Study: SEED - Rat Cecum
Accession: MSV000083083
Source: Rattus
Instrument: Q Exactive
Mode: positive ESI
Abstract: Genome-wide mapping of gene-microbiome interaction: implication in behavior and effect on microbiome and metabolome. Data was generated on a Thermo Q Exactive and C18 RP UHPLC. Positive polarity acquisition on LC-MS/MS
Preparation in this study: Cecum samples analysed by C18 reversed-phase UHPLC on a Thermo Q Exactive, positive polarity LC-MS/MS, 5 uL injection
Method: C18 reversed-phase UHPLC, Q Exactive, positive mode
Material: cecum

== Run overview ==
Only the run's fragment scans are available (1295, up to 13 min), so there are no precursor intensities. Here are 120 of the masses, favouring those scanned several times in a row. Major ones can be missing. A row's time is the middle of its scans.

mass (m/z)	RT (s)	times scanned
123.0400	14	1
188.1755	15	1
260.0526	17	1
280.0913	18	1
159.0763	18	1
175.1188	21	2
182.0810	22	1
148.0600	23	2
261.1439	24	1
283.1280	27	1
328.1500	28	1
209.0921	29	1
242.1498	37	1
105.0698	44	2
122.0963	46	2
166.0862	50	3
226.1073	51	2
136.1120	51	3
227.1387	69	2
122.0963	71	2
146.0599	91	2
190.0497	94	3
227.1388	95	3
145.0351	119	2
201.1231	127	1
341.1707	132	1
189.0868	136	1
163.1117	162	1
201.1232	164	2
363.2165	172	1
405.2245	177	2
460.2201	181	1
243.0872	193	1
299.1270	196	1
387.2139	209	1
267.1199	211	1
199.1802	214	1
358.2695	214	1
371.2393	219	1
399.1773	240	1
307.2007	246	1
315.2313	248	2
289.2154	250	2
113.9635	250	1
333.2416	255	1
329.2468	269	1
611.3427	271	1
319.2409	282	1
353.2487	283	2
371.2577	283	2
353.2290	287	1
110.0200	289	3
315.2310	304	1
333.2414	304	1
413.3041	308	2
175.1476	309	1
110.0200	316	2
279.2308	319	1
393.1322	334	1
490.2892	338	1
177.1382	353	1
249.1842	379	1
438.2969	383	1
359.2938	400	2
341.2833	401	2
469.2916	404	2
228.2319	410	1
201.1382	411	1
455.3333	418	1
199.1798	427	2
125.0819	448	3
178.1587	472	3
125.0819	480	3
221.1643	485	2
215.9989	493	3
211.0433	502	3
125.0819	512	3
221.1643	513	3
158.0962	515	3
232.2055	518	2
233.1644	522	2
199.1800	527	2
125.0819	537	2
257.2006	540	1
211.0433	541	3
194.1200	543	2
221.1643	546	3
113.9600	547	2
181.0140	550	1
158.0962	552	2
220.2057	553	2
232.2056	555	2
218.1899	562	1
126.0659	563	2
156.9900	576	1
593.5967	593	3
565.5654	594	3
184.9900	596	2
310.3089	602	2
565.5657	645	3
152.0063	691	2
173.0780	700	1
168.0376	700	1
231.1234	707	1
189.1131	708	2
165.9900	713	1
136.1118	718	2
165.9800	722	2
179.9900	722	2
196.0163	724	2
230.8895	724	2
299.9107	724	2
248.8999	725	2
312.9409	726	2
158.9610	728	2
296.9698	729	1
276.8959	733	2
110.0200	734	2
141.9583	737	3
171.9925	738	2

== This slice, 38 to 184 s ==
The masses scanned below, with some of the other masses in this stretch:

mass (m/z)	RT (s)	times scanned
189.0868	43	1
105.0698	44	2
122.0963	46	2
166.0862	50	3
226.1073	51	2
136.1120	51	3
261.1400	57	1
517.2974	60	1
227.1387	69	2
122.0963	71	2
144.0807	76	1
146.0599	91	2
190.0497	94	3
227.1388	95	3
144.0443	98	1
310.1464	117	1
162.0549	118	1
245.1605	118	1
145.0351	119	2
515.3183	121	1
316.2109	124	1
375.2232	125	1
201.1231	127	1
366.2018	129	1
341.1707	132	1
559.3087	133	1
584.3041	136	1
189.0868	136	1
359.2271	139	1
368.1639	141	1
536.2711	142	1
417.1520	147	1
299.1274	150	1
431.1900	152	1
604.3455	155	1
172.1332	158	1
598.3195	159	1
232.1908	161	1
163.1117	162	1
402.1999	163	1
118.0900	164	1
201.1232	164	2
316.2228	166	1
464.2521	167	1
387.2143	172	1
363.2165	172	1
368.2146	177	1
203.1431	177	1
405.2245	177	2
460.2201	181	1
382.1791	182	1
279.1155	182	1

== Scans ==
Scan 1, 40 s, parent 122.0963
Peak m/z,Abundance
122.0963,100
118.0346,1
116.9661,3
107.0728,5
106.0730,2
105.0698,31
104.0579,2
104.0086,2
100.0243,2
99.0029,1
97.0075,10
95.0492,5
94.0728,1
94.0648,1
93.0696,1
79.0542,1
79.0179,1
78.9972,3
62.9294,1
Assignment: The ion is C8H12N+. Estimated probability 1.00. Likely class: Benzene and substituted derivatives.
Peak assignments: 105.0698 C8H9+ (loss of NH3) | 122.0963 precursor

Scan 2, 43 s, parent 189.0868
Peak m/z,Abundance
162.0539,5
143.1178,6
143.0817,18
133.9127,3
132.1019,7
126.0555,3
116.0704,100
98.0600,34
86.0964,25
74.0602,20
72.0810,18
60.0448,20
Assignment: The ion is C7H13N2O4+. Estimated probability 0.99.
Peak assignments: 60.0448 C2H6NO+ | 72.0810 C4H10N+ | 74.0602 C3H8NO+ | 86.0964 C5H12N+ | 98.0600 C5H8NO+ (loss of C2H5NO3) | 116.0704 C5H10NO2+ (loss of C2H3NO2) | 143.0817 C6H11N2O2+ (loss of CH2O2)

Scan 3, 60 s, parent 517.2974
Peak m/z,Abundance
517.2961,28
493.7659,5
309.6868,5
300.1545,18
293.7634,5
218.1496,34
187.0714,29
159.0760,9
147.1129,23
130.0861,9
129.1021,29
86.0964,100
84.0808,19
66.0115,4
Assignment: Tentatively CC(C)CC(NC(=O)C(CC(=O)O)NC(=O)C(C)N)C(=O)NC(C)C(=O)NC(CCCCN)C(=O)O or a related isomer (C22H40N6O8, [M+H]+). Estimated probability 0.51.
Peak assignments: 84.0808 C5H10N+ | 86.0964 C5H12N+ | 129.1021 C6H13N2O+ | 130.0861 C6H12NO2+ | 147.1129 C6H15N2O2+ | 159.0760 C6H11N2O3+ | 218.1496 C9H20N3O3+ | 300.1545 C13H22N3O5+ | 517.2961 precursor

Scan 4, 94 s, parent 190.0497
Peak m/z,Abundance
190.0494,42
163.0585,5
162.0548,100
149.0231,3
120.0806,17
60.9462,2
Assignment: Ion C10H8NO3+, likely [M+H]+ of C10H7NO3; structure open. Estimated probability 0.87.
Peak assignments: 162.0548 C9H8NO2+ (loss of CO) | 190.0494 precursor
Candidates for C10H7NO3 [M+H]+, with the chance of each: Kynurenic acid, O=C(O)c1cc(=O)c2ccccc2[nH]1 22% | none of these 78%

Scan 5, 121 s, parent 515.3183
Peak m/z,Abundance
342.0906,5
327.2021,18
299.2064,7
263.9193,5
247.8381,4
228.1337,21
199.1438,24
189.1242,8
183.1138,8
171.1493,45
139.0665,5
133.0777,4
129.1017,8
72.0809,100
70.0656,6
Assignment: Ion C23H43N6O7+, likely [M+H]+ of C23H42N6O7; structure open. Estimated probability 0.81.
Peak assignments: 70.0656 C4H8N+ | 72.0809 C4H10N+ | 129.1017 C6H13N2O+ | 171.1493 C9H19N2O+ | 199.1438 C10H19N2O2+ | 228.1337 C10H18N3O3+ | 299.2064 C14H27N4O3+ | 327.2021 C15H27N4O4+
Candidates for C23H42N6O7 [M+H]+, with the chance of each: CC(NC(=O)C(NC(=O)C(C)NC(=O)CNC(=O)C(NC(=O)C(N)C(C)C)C(C)C)C(C)C)C(=O)O (in silico) 13% | none of these 87%

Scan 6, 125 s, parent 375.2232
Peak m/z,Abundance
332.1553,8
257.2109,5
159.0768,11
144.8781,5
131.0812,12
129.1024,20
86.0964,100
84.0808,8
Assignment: Ion formula probably C16H31N4O6+. Estimated probability 0.81. Likely class: Polypeptides.
Peak assignments: 84.0808 C5H10N+ | 86.0964 C5H12N+ | 129.1024 C6H13N2O+ | 131.0812 C5H11N2O2+ | 159.0768 C6H11N2O3+
Candidates for C16H30N4O6 [M+H]+, with the chance of each: Lys-Asp-Ile, CCC(C)C(NC(=O)C(CC(=O)O)NC(=O)C(N)CCCCN)C(=O)O 8% | leucylaspartyllysine, CC(C)CC(N)C(=O)NC(CC(=O)O)C(=O)NC(CCCCN)C(=O)O 7% | Lys-Leu-Asp, CC(C)CC(NC(=O)C(N)CCCCN)C(=O)NC(CC(=O)O)C(=O)O 6% | isoleucylaspartyllysine, CCC(C)C(N)C(=O)NC(CC(=O)O)C(=O)NC(CCCCN)C(=O)O 5% | Leu-Lys-Asp, CC(C)CC(N)C(=O)NC(CCCCN)C(=O)NC(CC(=O)O)C(=O)O 3% | none of these 71%

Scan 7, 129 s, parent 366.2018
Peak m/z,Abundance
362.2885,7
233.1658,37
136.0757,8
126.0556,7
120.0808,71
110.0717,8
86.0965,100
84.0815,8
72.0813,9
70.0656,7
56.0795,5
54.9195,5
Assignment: Tentatively Phe-Leu-Ser, CC(C)CC(NC(=O)C(N)Cc1ccccc1)C(=O)NC(CO)C(=O)O or a related isomer (C18H27N3O5, [M+H]+). Estimated probability 0.53. Likely class: Polypeptides.
Peak assignments: 70.0656 C4H8N+ | 72.0813 C4H10N+ | 84.0815 C5H10N+ | 86.0965 C5H12N+ | 110.0717 C5H8N3+ | 120.0808 C8H10N+ | 126.0556 C6H8NO2+ | 136.0757 C8H10NO+
Candidates for C18H27N3O5 [M+H]+, with the chance of each: Phe-Ile-Ser, CCC(C)C(NC(=O)C(N)Cc1ccccc1)C(=O)NC(CO)C(=O)O 17% | Phe-Leu-Ser, CC(C)CC(NC(=O)C(N)Cc1ccccc1)C(=O)NC(CO)C(=O)O 17% | Leu-Phe-Ser, CC(C)CC(N)C(=O)NC(Cc1ccccc1)C(=O)NC(CO)C(=O)O 3% | none of these 63%

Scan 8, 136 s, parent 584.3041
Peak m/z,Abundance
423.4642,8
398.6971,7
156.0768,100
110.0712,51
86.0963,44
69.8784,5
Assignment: Fragments with one fitting formula: 110.0712 C5H8N3+, 86.0963 C5H12N+. No formula scored well. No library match.

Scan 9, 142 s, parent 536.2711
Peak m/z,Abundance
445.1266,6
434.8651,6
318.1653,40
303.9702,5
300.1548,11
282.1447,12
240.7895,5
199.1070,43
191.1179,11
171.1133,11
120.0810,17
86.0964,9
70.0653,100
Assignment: Ion C25H38N5O8+, likely [M+H]+ of C25H37N5O8; structure open. A better scan would help confirm this. Estimated probability 0.82.
Peak assignments: 70.0653 C4H8N+ | 86.0964 C5H12N+ | 120.0810 C8H10N+ | 171.1133 C8H15N2O2+ | 191.1179 C11H15N2O+ | 199.1070 C9H15N2O3+ | 282.1447 C13H20N3O4+ | 300.1548 C13H22N3O5+ | 318.1653 C13H24N3O6+

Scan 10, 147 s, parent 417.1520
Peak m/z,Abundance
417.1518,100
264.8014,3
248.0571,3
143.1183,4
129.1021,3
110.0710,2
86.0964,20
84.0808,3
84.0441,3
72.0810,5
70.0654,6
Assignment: Fragments with one fitting formula: 143.1183 C7H15N2O+, 129.1021 C6H13N2O+, 110.0710 C5H8N3+, 86.0964 C5H12N+, 84.0808 C5H10N+, 84.0441 C4H6NO+, 72.0810 C4H10N+, 70.0654 C4H8N+. No formula scored well. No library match.

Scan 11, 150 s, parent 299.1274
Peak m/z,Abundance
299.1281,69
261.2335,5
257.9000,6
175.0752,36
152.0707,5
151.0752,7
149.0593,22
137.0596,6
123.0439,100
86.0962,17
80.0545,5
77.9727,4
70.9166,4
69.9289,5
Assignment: Fragments with one fitting formula: 152.0707 C8H10NO2+, 123.0439 C7H7O2+, 86.0962 C5H12N+. No formula scored well. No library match.

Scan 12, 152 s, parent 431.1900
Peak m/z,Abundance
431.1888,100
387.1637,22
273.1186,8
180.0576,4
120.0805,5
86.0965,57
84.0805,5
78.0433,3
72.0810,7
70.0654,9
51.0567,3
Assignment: Fragments with one fitting formula: 120.0805 C8H10N+, 86.0965 C5H12N+, 84.0805 C5H10N+, 72.0810 C4H10N+, 70.0654 C4H8N+. No formula scored well. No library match.

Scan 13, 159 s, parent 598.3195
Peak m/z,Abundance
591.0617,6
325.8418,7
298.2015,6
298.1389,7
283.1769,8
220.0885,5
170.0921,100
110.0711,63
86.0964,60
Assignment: Fragments with one fitting formula: 170.0921 C7H12N3O2+, 110.0711 C5H8N3+, 86.0964 C5H12N+. No formula scored well. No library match.

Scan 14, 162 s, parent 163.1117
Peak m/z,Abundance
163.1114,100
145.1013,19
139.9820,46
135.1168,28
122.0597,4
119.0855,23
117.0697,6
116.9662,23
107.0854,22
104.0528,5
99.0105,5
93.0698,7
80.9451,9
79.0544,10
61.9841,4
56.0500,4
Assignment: The ion is C11H15O+. May be an in-source fragment. Estimated probability 1.00.
Peak assignments: 79.0544 C6H7+ (loss of C5H8O) | 93.0698 C7H9+ (loss of C4H6O) | 107.0854 C8H11+ (loss of C3H4O) | 117.0697 C9H9+ (loss of C2H6O) | 119.0855 C9H11+ (loss of C2H4O) | 135.1168 C10H15+ (loss of CO) | 145.1013 C11H13+ (loss of H2O) | 163.1114 precursor

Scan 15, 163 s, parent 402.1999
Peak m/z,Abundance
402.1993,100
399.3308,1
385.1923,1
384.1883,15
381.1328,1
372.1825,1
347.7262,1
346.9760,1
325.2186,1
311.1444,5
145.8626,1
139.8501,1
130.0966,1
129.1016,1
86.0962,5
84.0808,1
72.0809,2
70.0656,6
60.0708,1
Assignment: Formula candidates: C22H29FN3OS+, score 0.88. Top candidate: [M+H]+ of C22H28FN3OS. Assuming C22H29FN3OS+: peaks explained: 384.1883 C22H27FN3S+, 130.0966 C5H12N3O+, 129.1016 C6H13N2O+, 86.0962 C5H12N+, 84.0808 C5H10N+, 72.0809 C4H10N+, 70.0656 C4H8N+. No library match.

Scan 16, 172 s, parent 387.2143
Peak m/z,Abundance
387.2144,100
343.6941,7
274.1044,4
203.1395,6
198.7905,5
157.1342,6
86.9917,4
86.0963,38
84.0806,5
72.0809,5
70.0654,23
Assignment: Fragments with one fitting formula: 86.0963 C5H12N+, 84.0806 C5H10N+, 72.0809 C4H10N+, 70.0654 C4H8N+. No formula scored well. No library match.

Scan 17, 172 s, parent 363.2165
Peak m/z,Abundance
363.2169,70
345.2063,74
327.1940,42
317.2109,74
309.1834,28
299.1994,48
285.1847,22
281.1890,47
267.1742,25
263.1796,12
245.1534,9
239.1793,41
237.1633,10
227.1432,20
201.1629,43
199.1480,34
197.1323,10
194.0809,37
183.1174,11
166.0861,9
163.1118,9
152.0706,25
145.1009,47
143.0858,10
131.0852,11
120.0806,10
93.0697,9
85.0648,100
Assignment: Neutral losses: H2O to 345.2063, CH2O2 to 317.2109. Formula candidates: C21H31O5+, score 0.88. Top candidate: [M+H]+ of C21H30O5. Assuming C21H31O5+: peaks explained: 345.2063 C21H29O4+, 327.1940 C21H27O3+, 317.2109 C20H29O3+, 309.1834 C21H25O2+, 299.1994 C20H27O2+, 285.1847 C19H25O2+, 281.1890 C20H25O+, 267.1742 C19H23O+, 263.1796 C20H23+, 245.1534 C16H21O2+, 239.1793 C18H23+, 237.1633 C18H21+, 227.1432 C16H19O+, 201.1629 C15H21+, 199.1480 C15H19+, 197.1323 C15H17+, 183.1174 C14H15+, 163.1118 C11H15O+, 145.1009 C11H13+, 143.0858 C11H11+, 131.0852 C10H11+, 93.0697 C7H9+, 85.0648 C5H9O+. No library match.

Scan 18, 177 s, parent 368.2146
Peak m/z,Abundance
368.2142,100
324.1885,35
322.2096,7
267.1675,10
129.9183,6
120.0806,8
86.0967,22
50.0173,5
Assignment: Ion C16H31N3NaO5+, likely [M+Na]+ of C16H31N3O5; structure open. Estimated probability 0.96.
Peak assignments: 86.0967 C5H12N+ | 120.0806 C8H10N+ | 267.1675 C12H24N2NaO3+ | 322.2096 C15H29N3NaO3+ (loss of CH2O2) | 324.1885 C14H27N3NaO4+ (loss of C2H4O) | 368.2142 precursor

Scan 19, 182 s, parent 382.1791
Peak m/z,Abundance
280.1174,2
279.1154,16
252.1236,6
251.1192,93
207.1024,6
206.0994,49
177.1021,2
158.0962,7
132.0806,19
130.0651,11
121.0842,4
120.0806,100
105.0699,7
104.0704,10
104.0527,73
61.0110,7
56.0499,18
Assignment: Ion C18H28N3O4S+, likely [M+H]+ of C18H27N3O4S; structure open. Estimated probability 0.96.
Peak assignments: 56.0499 C3H6N+ | 61.0110 C2H5S+ | 104.0527 C4H10NS+ | 104.0704 C4H10NO2+ | 105.0699 C8H9+ | 120.0806 C8H10N+ | 130.0651 C9H8N+ | 132.0806 C9H10N+ | 158.0962 C11H12N+ | 206.0994 C12H16NS+ | 279.1154 C14H19N2O2S+

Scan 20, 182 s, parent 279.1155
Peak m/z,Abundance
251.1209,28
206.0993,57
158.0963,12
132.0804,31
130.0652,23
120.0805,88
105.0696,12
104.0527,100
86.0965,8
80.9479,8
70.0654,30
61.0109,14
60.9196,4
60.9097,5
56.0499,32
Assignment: Ion formula probably C14H19N2O2S+. Estimated probability 0.85. Likely class: Carboxylic acids and derivatives.
Peak assignments: 56.0499 C3H6N+ | 61.0109 C2H5S+ | 70.0654 C4H8N+ | 86.0965 C5H12N+ | 104.0527 C4H10NS+ | 105.0696 C8H9+ | 120.0805 C8H10N+ | 130.0652 C9H8N+ | 132.0804 C9H10N+ | 158.0963 C11H12N+ | 206.0993 C12H16NS+ (loss of C2H3NO2) | 251.1209 C13H19N2OS+ (loss of CO)

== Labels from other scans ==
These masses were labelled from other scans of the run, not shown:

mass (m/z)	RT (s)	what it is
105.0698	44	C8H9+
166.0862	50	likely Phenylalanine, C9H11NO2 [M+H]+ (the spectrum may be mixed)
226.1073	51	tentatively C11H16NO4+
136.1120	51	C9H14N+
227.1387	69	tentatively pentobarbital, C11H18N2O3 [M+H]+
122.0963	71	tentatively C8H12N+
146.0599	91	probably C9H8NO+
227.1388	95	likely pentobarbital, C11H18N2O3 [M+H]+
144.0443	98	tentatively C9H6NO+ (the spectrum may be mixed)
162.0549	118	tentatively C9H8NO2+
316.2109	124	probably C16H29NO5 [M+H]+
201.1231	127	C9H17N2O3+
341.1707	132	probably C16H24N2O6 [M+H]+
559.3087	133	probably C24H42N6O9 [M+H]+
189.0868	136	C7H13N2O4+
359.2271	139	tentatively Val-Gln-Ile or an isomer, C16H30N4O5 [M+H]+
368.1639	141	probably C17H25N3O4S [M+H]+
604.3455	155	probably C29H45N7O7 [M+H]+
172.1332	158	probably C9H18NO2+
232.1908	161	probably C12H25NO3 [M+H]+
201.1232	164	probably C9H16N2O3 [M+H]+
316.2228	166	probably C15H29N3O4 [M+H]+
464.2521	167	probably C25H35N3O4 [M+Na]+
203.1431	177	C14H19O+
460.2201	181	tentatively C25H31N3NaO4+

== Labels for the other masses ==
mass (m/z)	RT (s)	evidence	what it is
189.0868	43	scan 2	C7H13N2O4+
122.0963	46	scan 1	C8H12N+
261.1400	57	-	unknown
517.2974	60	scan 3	tentatively CC(C)CC(NC(=O)C(CC(=O)O)NC(=O)C(C)N)C(=O)NC(C)C(=O)NC(CCCCN)C(=O)O or an isomer, C22H40N6O8 [M+H]+
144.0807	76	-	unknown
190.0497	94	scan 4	probably C10H7NO3 [M+H]+
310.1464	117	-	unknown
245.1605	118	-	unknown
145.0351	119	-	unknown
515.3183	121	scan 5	probably C23H42N6O7 [M+H]+
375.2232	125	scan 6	tentatively C16H31N4O6+
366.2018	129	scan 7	tentatively Phe-Leu-Ser or an isomer, C18H27N3O5 [M+H]+
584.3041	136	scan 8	unknown
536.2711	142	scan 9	probably C25H37N5O8 [M+H]+
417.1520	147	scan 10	unknown
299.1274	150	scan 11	unknown
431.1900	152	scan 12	unknown
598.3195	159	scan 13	unknown
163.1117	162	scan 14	C11H15O+
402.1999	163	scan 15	unknown
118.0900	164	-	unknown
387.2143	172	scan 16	unknown
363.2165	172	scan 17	unknown
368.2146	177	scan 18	probably C16H31N3O5 [M+Na]+
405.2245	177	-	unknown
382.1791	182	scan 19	probably C18H27N3O4S [M+H]+
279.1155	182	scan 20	tentatively C14H19N2O2S+